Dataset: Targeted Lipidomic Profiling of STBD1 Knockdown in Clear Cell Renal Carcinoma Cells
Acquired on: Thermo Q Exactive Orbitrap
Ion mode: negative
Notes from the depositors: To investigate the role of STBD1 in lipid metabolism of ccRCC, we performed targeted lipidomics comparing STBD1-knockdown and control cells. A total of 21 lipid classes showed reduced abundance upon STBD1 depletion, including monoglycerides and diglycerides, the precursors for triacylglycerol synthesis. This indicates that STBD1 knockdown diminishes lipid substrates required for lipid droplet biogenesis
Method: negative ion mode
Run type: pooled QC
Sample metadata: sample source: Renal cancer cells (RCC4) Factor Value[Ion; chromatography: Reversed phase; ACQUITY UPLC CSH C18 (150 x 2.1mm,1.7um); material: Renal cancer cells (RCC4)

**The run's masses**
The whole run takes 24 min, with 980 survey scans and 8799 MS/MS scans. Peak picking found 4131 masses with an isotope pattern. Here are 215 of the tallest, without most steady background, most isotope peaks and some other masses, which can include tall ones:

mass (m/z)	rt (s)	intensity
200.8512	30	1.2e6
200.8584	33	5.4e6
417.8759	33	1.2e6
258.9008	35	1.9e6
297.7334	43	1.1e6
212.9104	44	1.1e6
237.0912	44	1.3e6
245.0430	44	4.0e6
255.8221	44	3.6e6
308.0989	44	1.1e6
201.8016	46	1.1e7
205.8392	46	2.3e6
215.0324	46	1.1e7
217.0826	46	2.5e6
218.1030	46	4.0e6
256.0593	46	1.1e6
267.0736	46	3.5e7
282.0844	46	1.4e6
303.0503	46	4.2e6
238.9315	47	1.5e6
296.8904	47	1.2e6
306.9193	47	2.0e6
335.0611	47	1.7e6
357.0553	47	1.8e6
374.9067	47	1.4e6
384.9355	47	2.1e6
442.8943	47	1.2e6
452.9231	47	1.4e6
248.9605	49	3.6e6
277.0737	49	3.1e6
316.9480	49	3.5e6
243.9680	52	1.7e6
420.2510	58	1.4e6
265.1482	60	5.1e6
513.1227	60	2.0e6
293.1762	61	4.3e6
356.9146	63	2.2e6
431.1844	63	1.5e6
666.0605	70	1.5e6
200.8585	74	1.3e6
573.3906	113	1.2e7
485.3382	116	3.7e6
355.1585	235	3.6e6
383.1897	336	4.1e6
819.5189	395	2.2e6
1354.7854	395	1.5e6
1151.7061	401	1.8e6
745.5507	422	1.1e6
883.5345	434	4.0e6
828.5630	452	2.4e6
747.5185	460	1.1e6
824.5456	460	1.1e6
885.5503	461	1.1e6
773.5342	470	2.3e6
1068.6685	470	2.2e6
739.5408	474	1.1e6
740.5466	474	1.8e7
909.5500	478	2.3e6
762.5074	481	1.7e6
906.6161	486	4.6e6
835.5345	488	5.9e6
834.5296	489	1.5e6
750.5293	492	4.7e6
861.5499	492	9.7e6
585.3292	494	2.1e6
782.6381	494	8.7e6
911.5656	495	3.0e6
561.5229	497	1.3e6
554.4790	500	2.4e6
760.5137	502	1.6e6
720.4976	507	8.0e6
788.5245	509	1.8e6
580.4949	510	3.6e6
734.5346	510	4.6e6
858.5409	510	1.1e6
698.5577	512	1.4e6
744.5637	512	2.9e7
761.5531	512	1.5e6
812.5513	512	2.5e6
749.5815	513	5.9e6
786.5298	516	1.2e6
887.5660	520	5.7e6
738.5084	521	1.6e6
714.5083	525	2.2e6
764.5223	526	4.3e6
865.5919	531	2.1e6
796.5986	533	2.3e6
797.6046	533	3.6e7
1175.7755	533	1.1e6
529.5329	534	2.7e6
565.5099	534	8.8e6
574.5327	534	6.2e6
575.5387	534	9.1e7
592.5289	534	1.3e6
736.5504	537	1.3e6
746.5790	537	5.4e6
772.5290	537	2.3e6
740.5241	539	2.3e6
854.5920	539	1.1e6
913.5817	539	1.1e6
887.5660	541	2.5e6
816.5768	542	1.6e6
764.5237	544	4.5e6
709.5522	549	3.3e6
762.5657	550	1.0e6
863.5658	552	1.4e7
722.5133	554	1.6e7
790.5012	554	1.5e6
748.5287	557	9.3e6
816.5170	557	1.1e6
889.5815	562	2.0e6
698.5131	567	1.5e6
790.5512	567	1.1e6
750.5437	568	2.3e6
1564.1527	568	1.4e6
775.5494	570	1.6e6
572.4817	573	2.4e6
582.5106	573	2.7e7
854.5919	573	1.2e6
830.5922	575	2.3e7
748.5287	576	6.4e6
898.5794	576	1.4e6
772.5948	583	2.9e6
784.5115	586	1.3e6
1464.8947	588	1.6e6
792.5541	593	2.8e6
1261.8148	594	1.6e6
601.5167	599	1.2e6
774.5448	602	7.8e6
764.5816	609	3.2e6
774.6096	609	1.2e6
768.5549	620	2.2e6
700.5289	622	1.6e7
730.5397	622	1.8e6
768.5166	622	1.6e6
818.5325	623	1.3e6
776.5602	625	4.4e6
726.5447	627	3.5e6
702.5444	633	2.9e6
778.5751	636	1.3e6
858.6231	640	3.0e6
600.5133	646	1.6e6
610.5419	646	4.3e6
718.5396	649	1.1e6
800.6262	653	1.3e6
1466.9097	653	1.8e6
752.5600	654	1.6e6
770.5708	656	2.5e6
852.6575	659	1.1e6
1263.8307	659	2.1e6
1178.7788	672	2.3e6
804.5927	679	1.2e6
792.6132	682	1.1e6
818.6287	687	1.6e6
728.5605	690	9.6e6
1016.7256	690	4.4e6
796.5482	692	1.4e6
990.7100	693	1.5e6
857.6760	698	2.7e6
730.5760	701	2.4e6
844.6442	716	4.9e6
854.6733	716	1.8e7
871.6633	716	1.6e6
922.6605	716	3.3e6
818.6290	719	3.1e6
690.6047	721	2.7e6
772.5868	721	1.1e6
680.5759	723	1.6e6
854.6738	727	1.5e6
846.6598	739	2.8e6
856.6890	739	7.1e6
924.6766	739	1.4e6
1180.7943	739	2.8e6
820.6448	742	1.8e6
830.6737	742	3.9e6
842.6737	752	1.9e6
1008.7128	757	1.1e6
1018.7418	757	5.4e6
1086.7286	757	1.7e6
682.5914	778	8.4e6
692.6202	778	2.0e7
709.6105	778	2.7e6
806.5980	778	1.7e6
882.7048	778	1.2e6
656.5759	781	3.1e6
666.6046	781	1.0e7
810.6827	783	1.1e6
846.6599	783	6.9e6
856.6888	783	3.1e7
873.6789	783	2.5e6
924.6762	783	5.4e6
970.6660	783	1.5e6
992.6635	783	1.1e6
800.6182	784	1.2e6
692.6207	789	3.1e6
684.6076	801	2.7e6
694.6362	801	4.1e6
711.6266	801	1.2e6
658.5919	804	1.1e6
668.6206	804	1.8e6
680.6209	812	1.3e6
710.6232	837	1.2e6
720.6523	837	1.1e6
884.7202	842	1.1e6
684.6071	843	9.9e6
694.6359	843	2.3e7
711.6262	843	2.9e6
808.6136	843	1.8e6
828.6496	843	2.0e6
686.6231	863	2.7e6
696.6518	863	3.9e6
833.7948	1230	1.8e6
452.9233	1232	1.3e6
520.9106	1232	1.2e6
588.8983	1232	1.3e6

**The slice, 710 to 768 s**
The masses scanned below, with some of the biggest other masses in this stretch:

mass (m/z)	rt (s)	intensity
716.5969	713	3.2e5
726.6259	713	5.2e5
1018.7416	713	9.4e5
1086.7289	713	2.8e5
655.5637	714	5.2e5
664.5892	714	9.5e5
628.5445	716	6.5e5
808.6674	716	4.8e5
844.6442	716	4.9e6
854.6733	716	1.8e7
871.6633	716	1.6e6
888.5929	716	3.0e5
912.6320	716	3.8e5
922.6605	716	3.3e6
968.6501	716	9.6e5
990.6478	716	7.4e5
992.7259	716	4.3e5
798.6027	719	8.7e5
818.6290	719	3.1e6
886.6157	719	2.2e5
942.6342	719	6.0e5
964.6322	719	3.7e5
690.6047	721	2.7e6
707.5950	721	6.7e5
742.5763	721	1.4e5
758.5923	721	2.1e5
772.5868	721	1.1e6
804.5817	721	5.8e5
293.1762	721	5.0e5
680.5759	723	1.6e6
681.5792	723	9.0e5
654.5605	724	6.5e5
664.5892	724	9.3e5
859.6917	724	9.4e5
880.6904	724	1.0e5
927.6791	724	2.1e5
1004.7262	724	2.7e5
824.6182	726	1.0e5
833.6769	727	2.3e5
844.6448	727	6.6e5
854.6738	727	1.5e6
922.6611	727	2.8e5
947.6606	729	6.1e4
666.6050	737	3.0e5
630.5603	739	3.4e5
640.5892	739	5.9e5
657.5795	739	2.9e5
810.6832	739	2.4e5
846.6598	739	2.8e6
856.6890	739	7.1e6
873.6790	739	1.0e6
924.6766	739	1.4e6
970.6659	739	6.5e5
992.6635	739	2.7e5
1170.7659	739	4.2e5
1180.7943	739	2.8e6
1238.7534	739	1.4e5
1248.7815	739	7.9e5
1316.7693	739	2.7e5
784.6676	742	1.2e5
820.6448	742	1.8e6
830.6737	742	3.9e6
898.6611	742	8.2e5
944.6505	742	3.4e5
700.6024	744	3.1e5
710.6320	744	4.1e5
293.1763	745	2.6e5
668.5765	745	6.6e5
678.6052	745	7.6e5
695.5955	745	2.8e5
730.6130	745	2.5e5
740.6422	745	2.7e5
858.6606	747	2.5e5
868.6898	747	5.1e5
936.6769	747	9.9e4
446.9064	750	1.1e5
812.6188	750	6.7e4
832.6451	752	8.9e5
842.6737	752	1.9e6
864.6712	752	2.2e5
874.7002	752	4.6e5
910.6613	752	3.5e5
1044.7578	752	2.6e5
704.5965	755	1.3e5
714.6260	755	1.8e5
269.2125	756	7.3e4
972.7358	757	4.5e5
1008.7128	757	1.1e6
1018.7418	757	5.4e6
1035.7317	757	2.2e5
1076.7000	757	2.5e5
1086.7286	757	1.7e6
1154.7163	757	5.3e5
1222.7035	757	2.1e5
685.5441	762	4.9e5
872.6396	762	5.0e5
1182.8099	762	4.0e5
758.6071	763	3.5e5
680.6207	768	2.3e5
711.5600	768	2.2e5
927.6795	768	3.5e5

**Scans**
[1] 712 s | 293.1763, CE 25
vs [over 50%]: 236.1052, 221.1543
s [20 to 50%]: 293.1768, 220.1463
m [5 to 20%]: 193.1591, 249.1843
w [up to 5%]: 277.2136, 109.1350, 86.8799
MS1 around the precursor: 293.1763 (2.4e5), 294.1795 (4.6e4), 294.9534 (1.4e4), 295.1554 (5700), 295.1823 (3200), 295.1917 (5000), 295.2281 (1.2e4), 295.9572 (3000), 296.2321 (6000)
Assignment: The ion is C17H25O4-. Estimated probability 1.00.
Peak assignments:
  293.1768 C17H25O4- (precursor)
  236.1052 C13H16O4-•
  221.1543 C14H21O2- (C3H4O2 lost)
  220.1463 C14H20O2-•
  193.1591 C13H21O-

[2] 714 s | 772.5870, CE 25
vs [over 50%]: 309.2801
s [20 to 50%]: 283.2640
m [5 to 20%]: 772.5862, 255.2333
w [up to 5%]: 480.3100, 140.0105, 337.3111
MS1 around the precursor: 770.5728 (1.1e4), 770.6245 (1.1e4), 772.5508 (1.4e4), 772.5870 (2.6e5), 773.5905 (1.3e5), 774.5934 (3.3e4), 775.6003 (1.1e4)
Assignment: Lipid: PE 18:0_20:1 (C43H84NO8P, [M-H]-).
Peak assignments:
  772.5862 C43H83NO8P- (precursor)
  309.2801 C20H37O2-
  283.2640 C18H35O2-
  255.2333 C16H31O2-

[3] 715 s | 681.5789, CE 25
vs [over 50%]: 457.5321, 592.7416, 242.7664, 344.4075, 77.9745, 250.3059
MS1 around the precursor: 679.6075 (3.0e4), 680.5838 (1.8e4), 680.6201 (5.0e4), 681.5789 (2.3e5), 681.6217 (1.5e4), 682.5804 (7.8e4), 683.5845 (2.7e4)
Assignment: Likely inorganic or metal-containing ion. Estimated probability 0.65.

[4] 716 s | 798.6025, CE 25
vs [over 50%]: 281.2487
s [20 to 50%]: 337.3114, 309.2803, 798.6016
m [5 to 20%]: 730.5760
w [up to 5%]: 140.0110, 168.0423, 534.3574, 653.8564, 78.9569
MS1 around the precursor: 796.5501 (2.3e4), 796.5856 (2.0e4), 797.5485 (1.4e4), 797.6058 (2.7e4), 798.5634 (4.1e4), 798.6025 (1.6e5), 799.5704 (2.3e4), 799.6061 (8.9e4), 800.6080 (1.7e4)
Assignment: Fragments are those of a phosphatidylethanolamine. Mass fits PE 40:2, C45H86NO8P, as [M-H]-. Only the total of carbons and double bonds is known.
Peak assignments:
  798.6016 C45H85NO8P- (precursor)
  730.5760 C41H81NO7P- (C4H4O lost)
  337.3114 C22H41O2-
  309.2803 C20H37O2-
  281.2487 C18H33O2-
  140.0110 C2H7NO4P-

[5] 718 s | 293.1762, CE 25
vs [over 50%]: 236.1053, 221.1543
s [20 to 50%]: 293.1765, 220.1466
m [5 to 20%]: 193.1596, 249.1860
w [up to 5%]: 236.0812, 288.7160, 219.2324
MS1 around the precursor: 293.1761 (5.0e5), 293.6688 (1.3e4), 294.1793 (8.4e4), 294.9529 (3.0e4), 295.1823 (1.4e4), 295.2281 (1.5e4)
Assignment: The ion is C17H25O4-. Estimated probability 1.00.
Peak assignments:
  293.1765 C17H25O4- (precursor)
  249.1860 C16H25O2- (CO2 lost)
  236.1053 C13H16O4-•
  221.1543 C14H21O2- (C3H4O2 lost)
  220.1466 C14H20O2-•
  193.1596 C13H21O-

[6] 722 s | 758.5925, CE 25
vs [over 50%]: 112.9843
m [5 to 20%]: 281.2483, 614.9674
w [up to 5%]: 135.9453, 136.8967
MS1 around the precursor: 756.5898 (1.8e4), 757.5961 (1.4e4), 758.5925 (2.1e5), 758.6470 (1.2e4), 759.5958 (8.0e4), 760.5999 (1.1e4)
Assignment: The ion is C44H81NNaO7-. Another ion of the same compound would help confirm this.

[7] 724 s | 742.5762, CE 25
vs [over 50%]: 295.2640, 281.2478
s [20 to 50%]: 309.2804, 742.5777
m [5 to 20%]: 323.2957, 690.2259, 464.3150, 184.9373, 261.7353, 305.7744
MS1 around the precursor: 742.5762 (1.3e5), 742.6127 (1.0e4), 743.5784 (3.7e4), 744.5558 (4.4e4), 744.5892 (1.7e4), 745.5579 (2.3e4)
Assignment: Likely formula C42H82NO7P ([M-H]-, ion C42H81NO7P-). Estimated probability 0.93. Likely class: Glycerophospholipids.
Peak assignments:
  742.5777 C42H81NO7P- (precursor)
  464.3150 C23H47NO6P-
  323.2957 C21H39O2-
  309.2804 C20H37O2-
  295.2640 C19H35O2-
  281.2478 C18H33O2-

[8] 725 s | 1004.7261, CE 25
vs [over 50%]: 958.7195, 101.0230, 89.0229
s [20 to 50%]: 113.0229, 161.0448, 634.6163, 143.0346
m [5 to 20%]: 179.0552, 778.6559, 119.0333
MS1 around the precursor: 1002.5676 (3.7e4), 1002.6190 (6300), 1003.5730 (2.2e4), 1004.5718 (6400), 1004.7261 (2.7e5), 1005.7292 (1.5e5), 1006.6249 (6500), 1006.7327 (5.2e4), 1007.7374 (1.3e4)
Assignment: The ion is C54H102NO15-.

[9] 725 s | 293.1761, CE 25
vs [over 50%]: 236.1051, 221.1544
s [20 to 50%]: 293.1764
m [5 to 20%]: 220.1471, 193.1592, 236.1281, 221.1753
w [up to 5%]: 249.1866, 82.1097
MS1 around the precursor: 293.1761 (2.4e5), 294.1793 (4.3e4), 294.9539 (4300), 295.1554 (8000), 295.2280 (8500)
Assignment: The ion is C17H25O4-. Estimated probability 1.00.
Peak assignments:
  293.1764 C17H25O4- (precursor)
  236.1051 C13H16O4-•
  221.1544 C14H21O2- (C3H4O2 lost)
  220.1471 C14H20O2-•
  193.1592 C13H21O-

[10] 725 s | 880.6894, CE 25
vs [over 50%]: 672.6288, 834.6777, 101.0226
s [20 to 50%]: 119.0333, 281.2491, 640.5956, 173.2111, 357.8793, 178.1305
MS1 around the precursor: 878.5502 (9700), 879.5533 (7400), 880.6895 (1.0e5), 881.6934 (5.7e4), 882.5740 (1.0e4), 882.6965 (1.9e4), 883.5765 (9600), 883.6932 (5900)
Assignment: Tentative composition C51H94NO10-. This scan alone may not settle the call.

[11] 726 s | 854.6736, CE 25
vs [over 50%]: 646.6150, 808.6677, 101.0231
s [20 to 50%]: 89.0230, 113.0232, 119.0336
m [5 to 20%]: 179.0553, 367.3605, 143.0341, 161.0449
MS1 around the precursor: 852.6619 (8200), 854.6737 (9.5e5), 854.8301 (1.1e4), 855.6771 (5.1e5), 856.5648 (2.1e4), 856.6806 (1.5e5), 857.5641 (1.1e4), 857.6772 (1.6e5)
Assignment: The ion is C49H92NO10-. Estimated probability 1.00.
Peak assignments:
  808.6677 C48H90NO8- (CH2O2 lost)
  646.6150 C42H80NO3-
  179.0553 C6H11O6-
  161.0449 C6H9O5-
  143.0341 C6H7O4-

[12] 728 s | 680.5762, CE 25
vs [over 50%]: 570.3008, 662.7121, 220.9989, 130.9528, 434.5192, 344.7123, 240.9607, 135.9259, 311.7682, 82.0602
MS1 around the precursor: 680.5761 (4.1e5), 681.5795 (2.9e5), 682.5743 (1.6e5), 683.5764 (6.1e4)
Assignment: Likely inorganic or metal-containing ion. Estimated probability 0.65.

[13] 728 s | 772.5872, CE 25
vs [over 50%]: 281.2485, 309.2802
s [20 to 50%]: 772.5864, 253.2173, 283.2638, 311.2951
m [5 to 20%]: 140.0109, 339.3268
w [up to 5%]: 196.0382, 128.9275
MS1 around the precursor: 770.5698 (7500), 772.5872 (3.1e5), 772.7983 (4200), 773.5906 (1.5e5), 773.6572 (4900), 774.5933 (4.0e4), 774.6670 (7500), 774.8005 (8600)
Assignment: Lipid: PE 38:1 (C43H84NO8P, [M-H]-).
Peak assignments:
  772.5864 C43H83NO8P- (precursor)
  339.3268 C22H43O2-
  311.2951 C20H39O2-
  309.2802 C20H37O2-
  283.2638 C18H35O2-
  281.2485 C18H33O2-
  253.2173 C16H29O2-
  196.0382 C5H11NO5P-
  140.0109 C2H7NO4P-

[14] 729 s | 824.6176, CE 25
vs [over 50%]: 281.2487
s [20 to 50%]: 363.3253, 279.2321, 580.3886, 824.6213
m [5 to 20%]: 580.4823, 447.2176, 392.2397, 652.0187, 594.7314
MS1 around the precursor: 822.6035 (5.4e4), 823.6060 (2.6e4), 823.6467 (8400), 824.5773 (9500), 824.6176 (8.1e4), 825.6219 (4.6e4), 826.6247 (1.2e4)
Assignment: Likely formula C47H88NO8P ([M-H]-, ion C47H87NO8P-). Estimated probability 0.80. Likely class: Glycerophospholipids.
Peak assignments:
  824.6213 C47H87NO8P- (precursor)
  580.3886 C33H57O6P-•
  281.2487 C18H33O2-
  279.2321 C18H31O2-

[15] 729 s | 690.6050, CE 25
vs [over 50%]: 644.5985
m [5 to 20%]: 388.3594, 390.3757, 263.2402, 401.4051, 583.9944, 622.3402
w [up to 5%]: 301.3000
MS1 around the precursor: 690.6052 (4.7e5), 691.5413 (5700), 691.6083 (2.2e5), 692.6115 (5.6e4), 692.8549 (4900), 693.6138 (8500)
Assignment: The ion is C43H80NO5-. Estimated probability 1.00.
Peak assignments:
  644.5985 C42H78NO3- (CH2O2 lost)
  388.3594 C26H46NO-

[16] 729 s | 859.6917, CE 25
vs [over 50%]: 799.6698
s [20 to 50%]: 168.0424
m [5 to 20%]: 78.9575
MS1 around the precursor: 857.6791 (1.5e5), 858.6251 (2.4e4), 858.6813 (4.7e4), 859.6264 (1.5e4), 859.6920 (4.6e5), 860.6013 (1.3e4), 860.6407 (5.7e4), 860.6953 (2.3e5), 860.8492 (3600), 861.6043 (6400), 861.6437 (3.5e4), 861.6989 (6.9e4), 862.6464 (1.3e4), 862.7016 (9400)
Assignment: Level 3: SM 42:1;O2 | C47H95N2O6P | [M+HCOO]-.
Peak assignments:
  799.6698 C46H92N2O6P- (C2H4O2 lost)
  168.0424 C4H11NO4P-

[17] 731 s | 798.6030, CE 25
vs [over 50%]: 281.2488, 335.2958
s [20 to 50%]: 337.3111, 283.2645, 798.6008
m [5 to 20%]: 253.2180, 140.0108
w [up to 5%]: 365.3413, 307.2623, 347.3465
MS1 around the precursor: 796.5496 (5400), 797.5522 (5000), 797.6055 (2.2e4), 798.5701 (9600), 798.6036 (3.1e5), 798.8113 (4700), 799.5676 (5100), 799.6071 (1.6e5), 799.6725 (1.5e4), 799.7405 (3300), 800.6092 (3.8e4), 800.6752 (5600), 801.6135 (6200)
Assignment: phosphatidylethanolamine; PE 40:2; C45H86NO8P; [M-H]-.
Peak assignments:
  798.6008 C45H85NO8P- (precursor)
  365.3413 C24H45O2-
  337.3111 C22H41O2-
  335.2958 C22H39O2-
  283.2645 C18H35O2-
  281.2488 C18H33O2-
  253.2180 C16H29O2-
  140.0108 C2H7NO4P-

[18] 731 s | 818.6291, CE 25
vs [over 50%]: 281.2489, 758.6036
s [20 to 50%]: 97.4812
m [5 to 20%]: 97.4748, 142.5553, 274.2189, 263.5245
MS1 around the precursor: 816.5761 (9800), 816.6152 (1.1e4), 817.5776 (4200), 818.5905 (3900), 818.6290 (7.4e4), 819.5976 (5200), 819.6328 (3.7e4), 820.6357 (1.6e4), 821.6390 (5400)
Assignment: The ion is C45H89NO9P-.

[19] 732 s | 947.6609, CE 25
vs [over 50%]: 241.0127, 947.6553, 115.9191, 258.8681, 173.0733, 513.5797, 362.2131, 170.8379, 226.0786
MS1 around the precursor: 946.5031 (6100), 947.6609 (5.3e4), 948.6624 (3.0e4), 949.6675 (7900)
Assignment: Tentative composition C51H96O13P-. This scan alone may not settle the call.

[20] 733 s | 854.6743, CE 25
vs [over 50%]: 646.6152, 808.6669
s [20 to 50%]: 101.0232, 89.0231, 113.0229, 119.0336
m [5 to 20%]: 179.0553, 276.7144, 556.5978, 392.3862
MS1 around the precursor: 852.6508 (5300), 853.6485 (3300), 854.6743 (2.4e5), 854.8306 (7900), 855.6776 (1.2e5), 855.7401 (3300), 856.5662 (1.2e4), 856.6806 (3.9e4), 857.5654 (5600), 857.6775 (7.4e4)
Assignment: The ion is C49H92NO10-. Estimated probability 1.00.
Peak assignments:
  808.6669 C48H90NO8- (CH2O2 lost)
  646.6152 C42H80NO3-
  179.0553 C6H11O6-

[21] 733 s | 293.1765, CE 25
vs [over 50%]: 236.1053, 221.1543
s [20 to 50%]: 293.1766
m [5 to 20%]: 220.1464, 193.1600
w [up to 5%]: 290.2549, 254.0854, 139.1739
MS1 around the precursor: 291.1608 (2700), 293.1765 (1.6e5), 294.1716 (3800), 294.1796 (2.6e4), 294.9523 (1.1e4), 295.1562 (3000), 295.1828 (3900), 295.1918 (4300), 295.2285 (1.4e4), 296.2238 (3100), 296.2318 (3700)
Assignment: Likely formula C17H26O4 ([M-H]-, ion C17H25O4-). Estimated probability 0.98.
Candidates for C17H26O4 [M-H]-, with the chance of each:
  CC(C)(C)C1=CC(O)(CCC(=O)O)C=C(C(C)(C)C)C1=O: 36%
  CCOC(=O)C1=CC(O)(C(C)(C)C)C(=O)C(C(C)(C)C)=C1: 4%
  (3,5-ditert-butyl-4-hydroxyphenyl) 3-hydroxypropanoate, CC(C)(C)c1cc(OC(=O)CCO)cc(C(C)(C)C)c1O: 4%
  not listed: 56%
Peak assignments:
  293.1766 C17H25O4- (precursor)
  236.1053 C13H16O4-•
  221.1543 C14H21O2- (C3H4O2 lost)
  220.1464 C14H20O2-•
  193.1600 C13H21O-

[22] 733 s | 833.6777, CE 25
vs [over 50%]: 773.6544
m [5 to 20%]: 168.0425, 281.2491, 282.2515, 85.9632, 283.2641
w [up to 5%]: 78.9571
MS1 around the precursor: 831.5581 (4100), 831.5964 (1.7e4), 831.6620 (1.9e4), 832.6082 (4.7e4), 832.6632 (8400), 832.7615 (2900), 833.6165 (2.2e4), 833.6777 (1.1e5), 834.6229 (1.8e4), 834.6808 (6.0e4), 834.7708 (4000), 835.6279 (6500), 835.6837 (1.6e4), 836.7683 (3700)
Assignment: SM 40:0;O2, C45H93N2O6P, [M+HCOO]-; sphingomyelin by its class-specific fragments.
Peak assignments:
  773.6544 C44H90N2O6P- (C2H4O2 lost)
  283.2641 C18H35O2-
  281.2491 C18H33O2-
  168.0425 C4H11NO4P-

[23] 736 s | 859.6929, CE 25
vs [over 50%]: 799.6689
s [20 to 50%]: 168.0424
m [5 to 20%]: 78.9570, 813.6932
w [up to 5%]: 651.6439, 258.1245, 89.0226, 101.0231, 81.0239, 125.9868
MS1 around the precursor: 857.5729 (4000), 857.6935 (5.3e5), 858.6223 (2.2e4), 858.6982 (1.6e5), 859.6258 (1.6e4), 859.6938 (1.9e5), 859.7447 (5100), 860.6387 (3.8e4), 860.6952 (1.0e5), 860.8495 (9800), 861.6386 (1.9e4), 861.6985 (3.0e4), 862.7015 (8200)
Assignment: SM 42:1;O2, C47H95N2O6P, [M+HCOO]-; sphingomyelin by its class-specific fragments.
Peak assignments:
  799.6689 C46H92N2O6P- (C2H4O2 lost)
  168.0424 C4H11NO4P-

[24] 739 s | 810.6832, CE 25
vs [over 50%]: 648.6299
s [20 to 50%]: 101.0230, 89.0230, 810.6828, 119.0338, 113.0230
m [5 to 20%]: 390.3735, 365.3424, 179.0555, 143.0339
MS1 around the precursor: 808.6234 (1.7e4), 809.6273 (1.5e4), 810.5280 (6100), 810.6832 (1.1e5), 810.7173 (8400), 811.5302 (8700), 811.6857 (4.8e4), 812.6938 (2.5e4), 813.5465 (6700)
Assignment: [M-H]- of HexCer 42:1;O2, C48H93NO8.

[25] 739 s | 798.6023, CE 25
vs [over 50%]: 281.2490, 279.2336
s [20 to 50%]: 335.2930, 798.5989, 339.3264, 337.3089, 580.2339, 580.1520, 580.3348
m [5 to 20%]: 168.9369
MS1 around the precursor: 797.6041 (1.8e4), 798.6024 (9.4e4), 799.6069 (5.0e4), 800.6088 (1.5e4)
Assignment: Lipid: PE 18:2_22:0 (C45H86NO8P, [M-H]-).
Peak assignments:
  798.5989 C45H85NO8P- (precursor)
  339.3264 C22H43O2-
  281.2490 C18H33O2-
  279.2336 C18H31O2-

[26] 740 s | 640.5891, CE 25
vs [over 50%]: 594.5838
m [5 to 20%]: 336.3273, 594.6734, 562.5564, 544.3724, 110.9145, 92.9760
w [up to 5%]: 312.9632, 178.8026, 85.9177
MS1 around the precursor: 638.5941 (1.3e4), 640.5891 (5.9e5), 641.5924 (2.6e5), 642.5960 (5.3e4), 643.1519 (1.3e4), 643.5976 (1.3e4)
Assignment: The ion is C39H78NO5-. Estimated probability 0.97. Likely class: Sphingolipids. This scan alone may not settle the call.
Peak assignments:
  594.5838 C38H76NO3- (CH2O2 lost)
  562.5564 C37H72NO2- (C2H6O3 lost)
  336.3273 C22H42NO-

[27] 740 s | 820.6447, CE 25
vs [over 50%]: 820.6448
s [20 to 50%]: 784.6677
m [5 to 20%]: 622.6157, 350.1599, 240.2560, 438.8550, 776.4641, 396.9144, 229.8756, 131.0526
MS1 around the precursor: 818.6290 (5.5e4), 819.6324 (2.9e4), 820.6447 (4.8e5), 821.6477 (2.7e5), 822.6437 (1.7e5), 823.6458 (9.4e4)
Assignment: Tentative composition C45H91NO9P-. This scan alone may not settle the call.

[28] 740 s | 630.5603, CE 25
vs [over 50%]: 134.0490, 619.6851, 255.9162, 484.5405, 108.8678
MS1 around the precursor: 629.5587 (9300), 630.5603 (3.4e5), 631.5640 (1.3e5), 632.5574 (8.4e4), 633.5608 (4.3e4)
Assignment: Appears at about the same time as scan 26, and the two masses fit one molecule, C38H77NO3, as [M+HCOO]- there and [M+Cl]- here. From this scan alone: Likely inorganic or metal-containing ion. Estimated probability 0.65.

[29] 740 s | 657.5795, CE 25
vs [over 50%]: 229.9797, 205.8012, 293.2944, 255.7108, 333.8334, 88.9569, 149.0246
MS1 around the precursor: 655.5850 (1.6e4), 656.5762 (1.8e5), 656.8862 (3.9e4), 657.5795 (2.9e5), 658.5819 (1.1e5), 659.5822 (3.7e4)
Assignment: Appears at about the same time as scan 26, and together they fit one molecule, C38H77NO3, as [M+HCOO]- there and [M+NO3]- here. From this scan alone: Likely inorganic or metal-containing ion. Estimated probability 0.65.

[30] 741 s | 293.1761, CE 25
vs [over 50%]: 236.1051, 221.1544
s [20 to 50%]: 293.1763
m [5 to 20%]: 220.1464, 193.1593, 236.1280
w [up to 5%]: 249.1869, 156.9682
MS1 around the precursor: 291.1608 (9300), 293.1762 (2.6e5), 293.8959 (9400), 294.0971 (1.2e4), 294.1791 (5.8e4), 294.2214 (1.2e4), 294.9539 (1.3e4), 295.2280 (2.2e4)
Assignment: The ion is C17H25O4-. Estimated probability 1.00.
Peak assignments:
  293.1763 C17H25O4- (precursor)
  249.1869 C16H25O2- (CO2 lost)
  236.1051 C13H16O4-•
  221.1544 C14H21O2- (C3H4O2 lost)
  220.1464 C14H20O2-•
  193.1593 C13H21O-

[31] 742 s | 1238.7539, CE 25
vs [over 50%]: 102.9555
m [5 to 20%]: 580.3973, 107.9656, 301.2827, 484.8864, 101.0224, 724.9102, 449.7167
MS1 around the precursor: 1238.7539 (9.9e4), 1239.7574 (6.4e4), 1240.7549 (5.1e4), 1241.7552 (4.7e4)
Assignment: Tentative composition C61H114ClNNaO20-. Another ion of the same compound would help confirm this.

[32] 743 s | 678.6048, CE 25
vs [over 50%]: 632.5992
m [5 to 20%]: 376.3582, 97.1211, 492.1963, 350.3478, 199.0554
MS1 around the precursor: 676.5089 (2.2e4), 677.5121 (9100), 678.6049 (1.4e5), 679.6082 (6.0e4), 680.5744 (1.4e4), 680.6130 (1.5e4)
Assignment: The ion is C42H80NO5-. Estimated probability 0.96.
Peak assignments:
  632.5992 C41H78NO3- (CH2O2 lost)
  376.3582 C25H46NO-

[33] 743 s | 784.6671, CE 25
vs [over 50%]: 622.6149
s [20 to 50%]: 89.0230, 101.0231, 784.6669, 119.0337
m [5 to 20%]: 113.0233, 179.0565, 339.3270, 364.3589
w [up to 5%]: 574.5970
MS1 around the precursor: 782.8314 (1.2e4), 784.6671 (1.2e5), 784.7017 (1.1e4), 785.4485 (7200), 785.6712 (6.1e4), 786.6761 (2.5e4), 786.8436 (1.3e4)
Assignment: Tentative composition C46H90NO8-. Another ion of the same compound would help confirm this.

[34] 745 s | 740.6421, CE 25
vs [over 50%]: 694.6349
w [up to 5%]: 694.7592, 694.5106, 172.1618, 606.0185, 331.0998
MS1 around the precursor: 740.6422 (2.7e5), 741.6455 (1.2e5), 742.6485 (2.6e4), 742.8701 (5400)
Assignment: Tentative composition C44H86NO7-. Estimated probability 0.79. Likely class: Sphingolipids.
Peak assignments:
  694.6349 C43H84NO5- (CH2O2 lost)

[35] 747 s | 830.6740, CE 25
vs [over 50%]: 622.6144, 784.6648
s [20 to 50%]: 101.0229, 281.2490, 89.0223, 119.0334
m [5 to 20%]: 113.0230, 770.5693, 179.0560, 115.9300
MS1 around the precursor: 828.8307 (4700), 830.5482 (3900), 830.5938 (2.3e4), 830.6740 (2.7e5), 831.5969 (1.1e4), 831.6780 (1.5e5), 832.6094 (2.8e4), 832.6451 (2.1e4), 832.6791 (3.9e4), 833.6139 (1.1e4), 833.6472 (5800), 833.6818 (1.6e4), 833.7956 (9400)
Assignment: Comes out with scan 33, and together they fit one molecule, C46H91NO8, as [M-H]- there and [M+HCOO]- here. So this ion is probably C47H92NO10-.
Peak assignments:
  784.6648 C46H90NO8- (CH2O2 lost)
  622.6144 C40H80NO3-
  281.2490 C18H33O2-
  179.0560 C6H11O6-

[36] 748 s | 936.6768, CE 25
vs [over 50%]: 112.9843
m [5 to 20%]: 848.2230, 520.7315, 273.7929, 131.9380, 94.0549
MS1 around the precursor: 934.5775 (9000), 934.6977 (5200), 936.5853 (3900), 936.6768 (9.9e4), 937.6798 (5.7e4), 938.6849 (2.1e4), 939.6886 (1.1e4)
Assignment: Tentative composition C51H95NNaO12-. Another ion of the same compound would help confirm this.

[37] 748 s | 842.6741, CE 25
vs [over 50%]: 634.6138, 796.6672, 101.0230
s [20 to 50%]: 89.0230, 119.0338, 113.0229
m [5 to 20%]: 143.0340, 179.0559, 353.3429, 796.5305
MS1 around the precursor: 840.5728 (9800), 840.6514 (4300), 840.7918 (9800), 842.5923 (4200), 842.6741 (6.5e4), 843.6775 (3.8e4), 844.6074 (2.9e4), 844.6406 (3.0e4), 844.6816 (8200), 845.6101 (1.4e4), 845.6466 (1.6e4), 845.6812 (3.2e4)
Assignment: The ion is C48H92NO10-. Estimated probability 0.99.
Peak assignments:
  796.6672 C47H90NO8- (CH2O2 lost)
  634.6138 C41H80NO3-
  353.3429 C23H45O2-
  179.0559 C6H11O6-
  143.0340 C6H7O4-

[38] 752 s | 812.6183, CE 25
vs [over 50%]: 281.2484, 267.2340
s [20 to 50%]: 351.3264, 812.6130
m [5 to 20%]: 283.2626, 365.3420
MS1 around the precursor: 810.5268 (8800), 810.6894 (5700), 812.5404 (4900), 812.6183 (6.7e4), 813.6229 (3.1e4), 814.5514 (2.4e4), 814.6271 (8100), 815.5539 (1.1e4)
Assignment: Tentative composition C46H87NO8P-. Estimated probability 0.74. Likely class: Glycerophospholipids.
Peak assignments:
  812.6130 C46H87NO8P- (precursor)
  365.3420 C24H45O2-
  351.3264 C23H43O2-
  281.2484 C18H33O2-

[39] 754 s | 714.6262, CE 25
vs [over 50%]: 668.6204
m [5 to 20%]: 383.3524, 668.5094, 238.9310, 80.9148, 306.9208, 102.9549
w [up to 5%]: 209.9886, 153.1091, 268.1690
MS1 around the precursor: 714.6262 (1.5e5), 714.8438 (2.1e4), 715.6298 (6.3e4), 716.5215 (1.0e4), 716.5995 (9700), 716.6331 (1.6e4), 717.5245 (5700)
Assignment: Losses from the precursor: CH2O2 to 668.6204. Formula candidates: C42H84NO7-, score 0.90. Under C42H84NO7-: assigned product ions: 668.6204 C41H82NO5-, 383.3524 C24H47O3-. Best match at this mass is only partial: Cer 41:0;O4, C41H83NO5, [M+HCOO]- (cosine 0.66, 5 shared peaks).

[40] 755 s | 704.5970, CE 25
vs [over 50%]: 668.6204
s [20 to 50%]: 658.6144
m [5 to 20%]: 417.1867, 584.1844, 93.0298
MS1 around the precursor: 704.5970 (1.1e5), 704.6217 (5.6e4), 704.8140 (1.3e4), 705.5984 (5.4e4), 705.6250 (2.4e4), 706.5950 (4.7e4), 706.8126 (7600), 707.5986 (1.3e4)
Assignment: Losses from the precursor: HCl to 668.6204. Formula candidates: C41H83ClNO5-, score 0.17. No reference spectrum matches.

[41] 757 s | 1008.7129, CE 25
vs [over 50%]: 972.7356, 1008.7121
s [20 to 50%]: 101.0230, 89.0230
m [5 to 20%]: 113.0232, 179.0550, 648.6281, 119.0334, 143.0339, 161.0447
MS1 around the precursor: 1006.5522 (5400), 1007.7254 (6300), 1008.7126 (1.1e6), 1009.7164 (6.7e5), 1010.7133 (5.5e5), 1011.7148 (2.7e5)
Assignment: Likely formula C54H103NO13 ([M+Cl]-, ion C54H103ClNO13-). Estimated probability 0.79.
Peak assignments:
  1008.7121 C54H103ClNO13- (precursor)
  972.7356 C54H102NO13- (HCl lost)
  648.6281 C42H82NO3-
  161.0447 C6H9O5-
  143.0339 C6H7O4-

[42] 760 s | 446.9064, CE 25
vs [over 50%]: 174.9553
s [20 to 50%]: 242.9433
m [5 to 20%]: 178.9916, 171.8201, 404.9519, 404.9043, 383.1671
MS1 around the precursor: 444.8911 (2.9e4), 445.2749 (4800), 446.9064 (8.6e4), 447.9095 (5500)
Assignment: Likely inorganic or metal-containing ion. Estimated probability 0.65.

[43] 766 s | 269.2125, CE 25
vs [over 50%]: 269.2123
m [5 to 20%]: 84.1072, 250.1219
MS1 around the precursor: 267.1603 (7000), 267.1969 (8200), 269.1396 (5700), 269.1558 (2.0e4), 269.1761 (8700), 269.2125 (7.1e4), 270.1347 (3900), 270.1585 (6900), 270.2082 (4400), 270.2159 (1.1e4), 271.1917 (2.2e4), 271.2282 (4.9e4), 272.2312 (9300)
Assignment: The ion is C16H29O3-. This scan alone may not settle the call.

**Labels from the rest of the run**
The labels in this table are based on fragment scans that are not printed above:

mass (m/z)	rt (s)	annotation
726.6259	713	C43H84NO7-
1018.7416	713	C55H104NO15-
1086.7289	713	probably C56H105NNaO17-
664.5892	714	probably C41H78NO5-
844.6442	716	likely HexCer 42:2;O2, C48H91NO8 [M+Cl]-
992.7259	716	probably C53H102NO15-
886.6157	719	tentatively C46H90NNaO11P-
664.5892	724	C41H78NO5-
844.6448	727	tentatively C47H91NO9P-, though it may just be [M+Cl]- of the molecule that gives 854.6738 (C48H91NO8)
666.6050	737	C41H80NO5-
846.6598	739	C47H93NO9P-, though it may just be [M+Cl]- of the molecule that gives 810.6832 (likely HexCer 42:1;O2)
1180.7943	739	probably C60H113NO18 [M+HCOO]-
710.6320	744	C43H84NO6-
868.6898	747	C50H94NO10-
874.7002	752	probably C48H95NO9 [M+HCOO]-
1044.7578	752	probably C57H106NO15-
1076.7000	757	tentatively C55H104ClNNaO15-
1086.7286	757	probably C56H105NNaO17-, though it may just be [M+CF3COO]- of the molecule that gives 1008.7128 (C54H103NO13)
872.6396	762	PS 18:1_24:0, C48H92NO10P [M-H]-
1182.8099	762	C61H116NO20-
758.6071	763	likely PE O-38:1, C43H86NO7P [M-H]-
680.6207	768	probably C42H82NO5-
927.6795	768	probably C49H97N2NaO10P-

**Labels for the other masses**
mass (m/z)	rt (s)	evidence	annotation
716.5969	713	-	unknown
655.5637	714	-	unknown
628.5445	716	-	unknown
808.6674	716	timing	probably [M-H]- of the molecule that gives 844.6442 (likely HexCer 42:2;O2)
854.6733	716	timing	probably [M+HCOO]- of the molecule that gives 844.6442 (likely HexCer 42:2;O2)
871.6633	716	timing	probably [M+NO3]- of the molecule that gives 844.6442 (likely HexCer 42:2;O2)
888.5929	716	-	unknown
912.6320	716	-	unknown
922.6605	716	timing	probably [M+CF3COO]- of the molecule that gives 844.6442 (likely HexCer 42:2;O2)
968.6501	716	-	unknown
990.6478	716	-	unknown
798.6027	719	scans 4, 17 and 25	PE 40:2, C45H86NO8P [M-H]-
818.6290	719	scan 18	probably C45H89NO9P-
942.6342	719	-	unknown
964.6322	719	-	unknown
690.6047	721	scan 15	C43H80NO5-, which with 680.5759, 707.5950 and 758.5923 fits [M+HCOO]- of C42H79NO3
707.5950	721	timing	probably [M+NO3]- of the molecule that gives 690.6047 (C42H79NO3)
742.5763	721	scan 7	probably C42H82NO7P [M-H]-
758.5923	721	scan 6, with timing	probably [M+HCOO+HCOONa]- of the molecule that gives 690.6047 (C42H79NO3)
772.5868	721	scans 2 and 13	PE 18:0_20:1, C43H84NO8P [M-H]-
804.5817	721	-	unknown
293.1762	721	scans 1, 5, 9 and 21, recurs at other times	probably C17H26O4 [M-H]- (perhaps background, or a peak's tail)
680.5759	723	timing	probably [M+Cl]- of the molecule that gives 690.6047 (C42H79NO3)
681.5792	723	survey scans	probably an isotope peak of 680.5759
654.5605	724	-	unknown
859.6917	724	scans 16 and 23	SM 42:1;O2, C47H95N2O6P [M+HCOO]-
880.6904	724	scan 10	tentatively C51H94NO10-
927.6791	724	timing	probably [M+HCOO+HCOONa]- of the molecule that gives 859.6917 (SM 42:1;O2)
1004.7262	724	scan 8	probably C54H102NO15-
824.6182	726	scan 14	probably C47H88NO8P [M-H]-
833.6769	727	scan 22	SM 40:0;O2, C45H93N2O6P [M+HCOO]-
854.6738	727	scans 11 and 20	C49H92NO10-, which with 922.6611 fits [M+HCOO]- of C48H91NO8
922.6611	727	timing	probably [M+HCOO+HCOONa]- of the molecule that gives 854.6738 (C48H91NO8)
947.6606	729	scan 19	tentatively C51H96O13P-
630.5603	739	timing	probably [M+Cl]- of the molecule that gives 640.5892 (C38H77NO3)
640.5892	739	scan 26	probably C39H78NO5-, which with 630.5603 and 657.5795 fits [M+HCOO]- of C38H77NO3
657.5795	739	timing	probably [M+NO3]- of the molecule that gives 640.5892 (C38H77NO3)
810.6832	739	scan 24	likely HexCer 42:1;O2, C48H93NO8 [M-H]-
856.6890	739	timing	probably [M+HCOO]- of the molecule that gives 810.6832 (likely HexCer 42:1;O2)
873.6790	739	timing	probably [M+NO3]- of the molecule that gives 810.6832 (likely HexCer 42:1;O2)
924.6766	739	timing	probably [M+CF3COO]- of the molecule that gives 810.6832 (likely HexCer 42:1;O2)
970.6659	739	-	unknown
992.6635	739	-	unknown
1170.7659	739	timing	probably [M+Cl]- of the molecule that gives 1180.7943 (C60H113NO18)
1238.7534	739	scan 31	tentatively C61H114ClNNaO20-
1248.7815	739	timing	probably [M+HCOO+HCOONa]- of the molecule that gives 1180.7943 (C60H113NO18)
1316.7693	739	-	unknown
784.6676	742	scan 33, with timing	probably [M-H]- of the molecule that gives 830.6737 (C46H91NO8)
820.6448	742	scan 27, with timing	tentatively C45H91NO9P-, though it may just be [M+Cl]- of the molecule that gives 830.6737 (C46H91NO8)
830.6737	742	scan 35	C47H92NO10-, which with 784.6676 and 898.6611 fits [M+HCOO]- of C46H91NO8
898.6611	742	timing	probably [M+HCOO+HCOONa]- of the molecule that gives 830.6737 (C46H91NO8)
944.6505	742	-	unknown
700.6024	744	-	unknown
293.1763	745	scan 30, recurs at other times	C17H25O4- (perhaps background, or a peak's tail)
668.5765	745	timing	probably [M+Cl]- of the molecule that gives 678.6052 (C41H79NO3)
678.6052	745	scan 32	C42H80NO5-, which with 668.5765 and 695.5955 fits [M+HCOO]- of C41H79NO3
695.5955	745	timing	probably [M+NO3]- of the molecule that gives 678.6052 (C41H79NO3)
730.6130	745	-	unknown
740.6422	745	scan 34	tentatively C44H86NO7-
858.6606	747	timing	probably [M+Cl]- of the molecule that gives 868.6898 (C49H93NO8)
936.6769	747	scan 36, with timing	probably [M+HCOO+HCOONa]- of the molecule that gives 868.6898 (C49H93NO8)
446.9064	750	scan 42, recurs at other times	probably an inorganic or metal-containing ion (perhaps background, or a peak's tail)
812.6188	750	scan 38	tentatively C46H87NO8P-
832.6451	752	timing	probably [M+Cl]- of the molecule that gives 842.6737 (C47H91NO8)
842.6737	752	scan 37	C48H92NO10-, which with 832.6451 and 910.6613 fits [M+HCOO]- of C47H91NO8
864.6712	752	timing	probably [M+Cl]- of the molecule that gives 874.7002 (C48H95NO9)
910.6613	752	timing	probably [M+HCOO+HCOONa]- of the molecule that gives 842.6737 (C47H91NO8)
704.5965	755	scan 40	unknown
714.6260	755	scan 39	unknown
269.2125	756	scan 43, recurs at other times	probably C16H29O3- (perhaps background, or a peak's tail)
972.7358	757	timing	probably [M-H]- of the molecule that gives 1008.7128 (C54H103NO13)
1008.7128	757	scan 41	probably C54H103NO13 [M+Cl]-
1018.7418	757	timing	probably [M+HCOO]- of the molecule that gives 1008.7128 (C54H103NO13)
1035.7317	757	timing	probably [M+NO3]- of the molecule that gives 1008.7128 (C54H103NO13)
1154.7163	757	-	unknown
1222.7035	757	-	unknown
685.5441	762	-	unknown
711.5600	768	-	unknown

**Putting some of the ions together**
- At 716 s, 5 masses probably come from one molecule, likely HexCer 42:2;O2 (C48H91NO8): 844.6442 [M+Cl]-, 808.6674 [M-H]-, 854.6733 [M+HCOO]-, 871.6633 [M+NO3]- and 922.6605 [M+CF3COO]-.
- At 721 s, 4 masses probably come from one molecule, C42H79NO3: 690.6047 [M+HCOO]-, 680.5759 [M+Cl]-, 707.5950 [M+NO3]- and 758.5923 [M+HCOO+HCOONa]-.
- At 724 s, 2 masses probably come from one molecule, SM 42:1;O2 (C47H95N2O6P): 859.6917 [M+HCOO]- and 927.6791 [M+HCOO+HCOONa]-.
- At 727 s, 2 masses probably come from one molecule, C48H91NO8: 854.6738 [M+HCOO]- and 922.6611 [M+HCOO+HCOONa]-.
- At 739 s, 4 masses probably come from one molecule, likely HexCer 42:1;O2 (C48H93NO8): 810.6832 [M-H]-, 856.6890 [M+HCOO]-, 873.6790 [M+NO3]- and 924.6766 [M+CF3COO]-.
- At 739 s, 3 masses probably come from one molecule, C60H113NO18: 1180.7943 [M+HCOO]-, 1170.7659 [M+Cl]- and 1248.7815 [M+HCOO+HCOONa]-.
- At 739 s, 3 masses probably come from one molecule, C38H77NO3: 640.5892 [M+HCOO]-, 630.5603 [M+Cl]- and 657.5795 [M+NO3]-.
- At 742 s, 3 masses probably come from one molecule, C46H91NO8: 830.6737 [M+HCOO]-, 784.6676 [M-H]- and 898.6611 [M+HCOO+HCOONa]-.
- At 745 s, 3 masses probably come from one molecule, C41H79NO3: 678.6052 [M+HCOO]-, 668.5765 [M+Cl]- and 695.5955 [M+NO3]-.
- At 747 s, 3 masses probably come from one molecule, C49H93NO8: 868.6898 [M+HCOO]-, 858.6606 [M+Cl]- and 936.6769 [M+HCOO+HCOONa]-.
- At 752 s, 2 masses probably come from one molecule, C48H95NO9: 874.7002 [M+HCOO]- and 864.6712 [M+Cl]-.
- At 752 s, 3 masses probably come from one molecule, C47H91NO8: 842.6737 [M+HCOO]-, 832.6451 [M+Cl]- and 910.6613 [M+HCOO+HCOONa]-.
- At 757 s, 4 masses probably come from one molecule, C54H103NO13: 1008.7128 [M+Cl]-, 972.7358 [M-H]-, 1018.7418 [M+HCOO]- and 1035.7317 [M+NO3]-.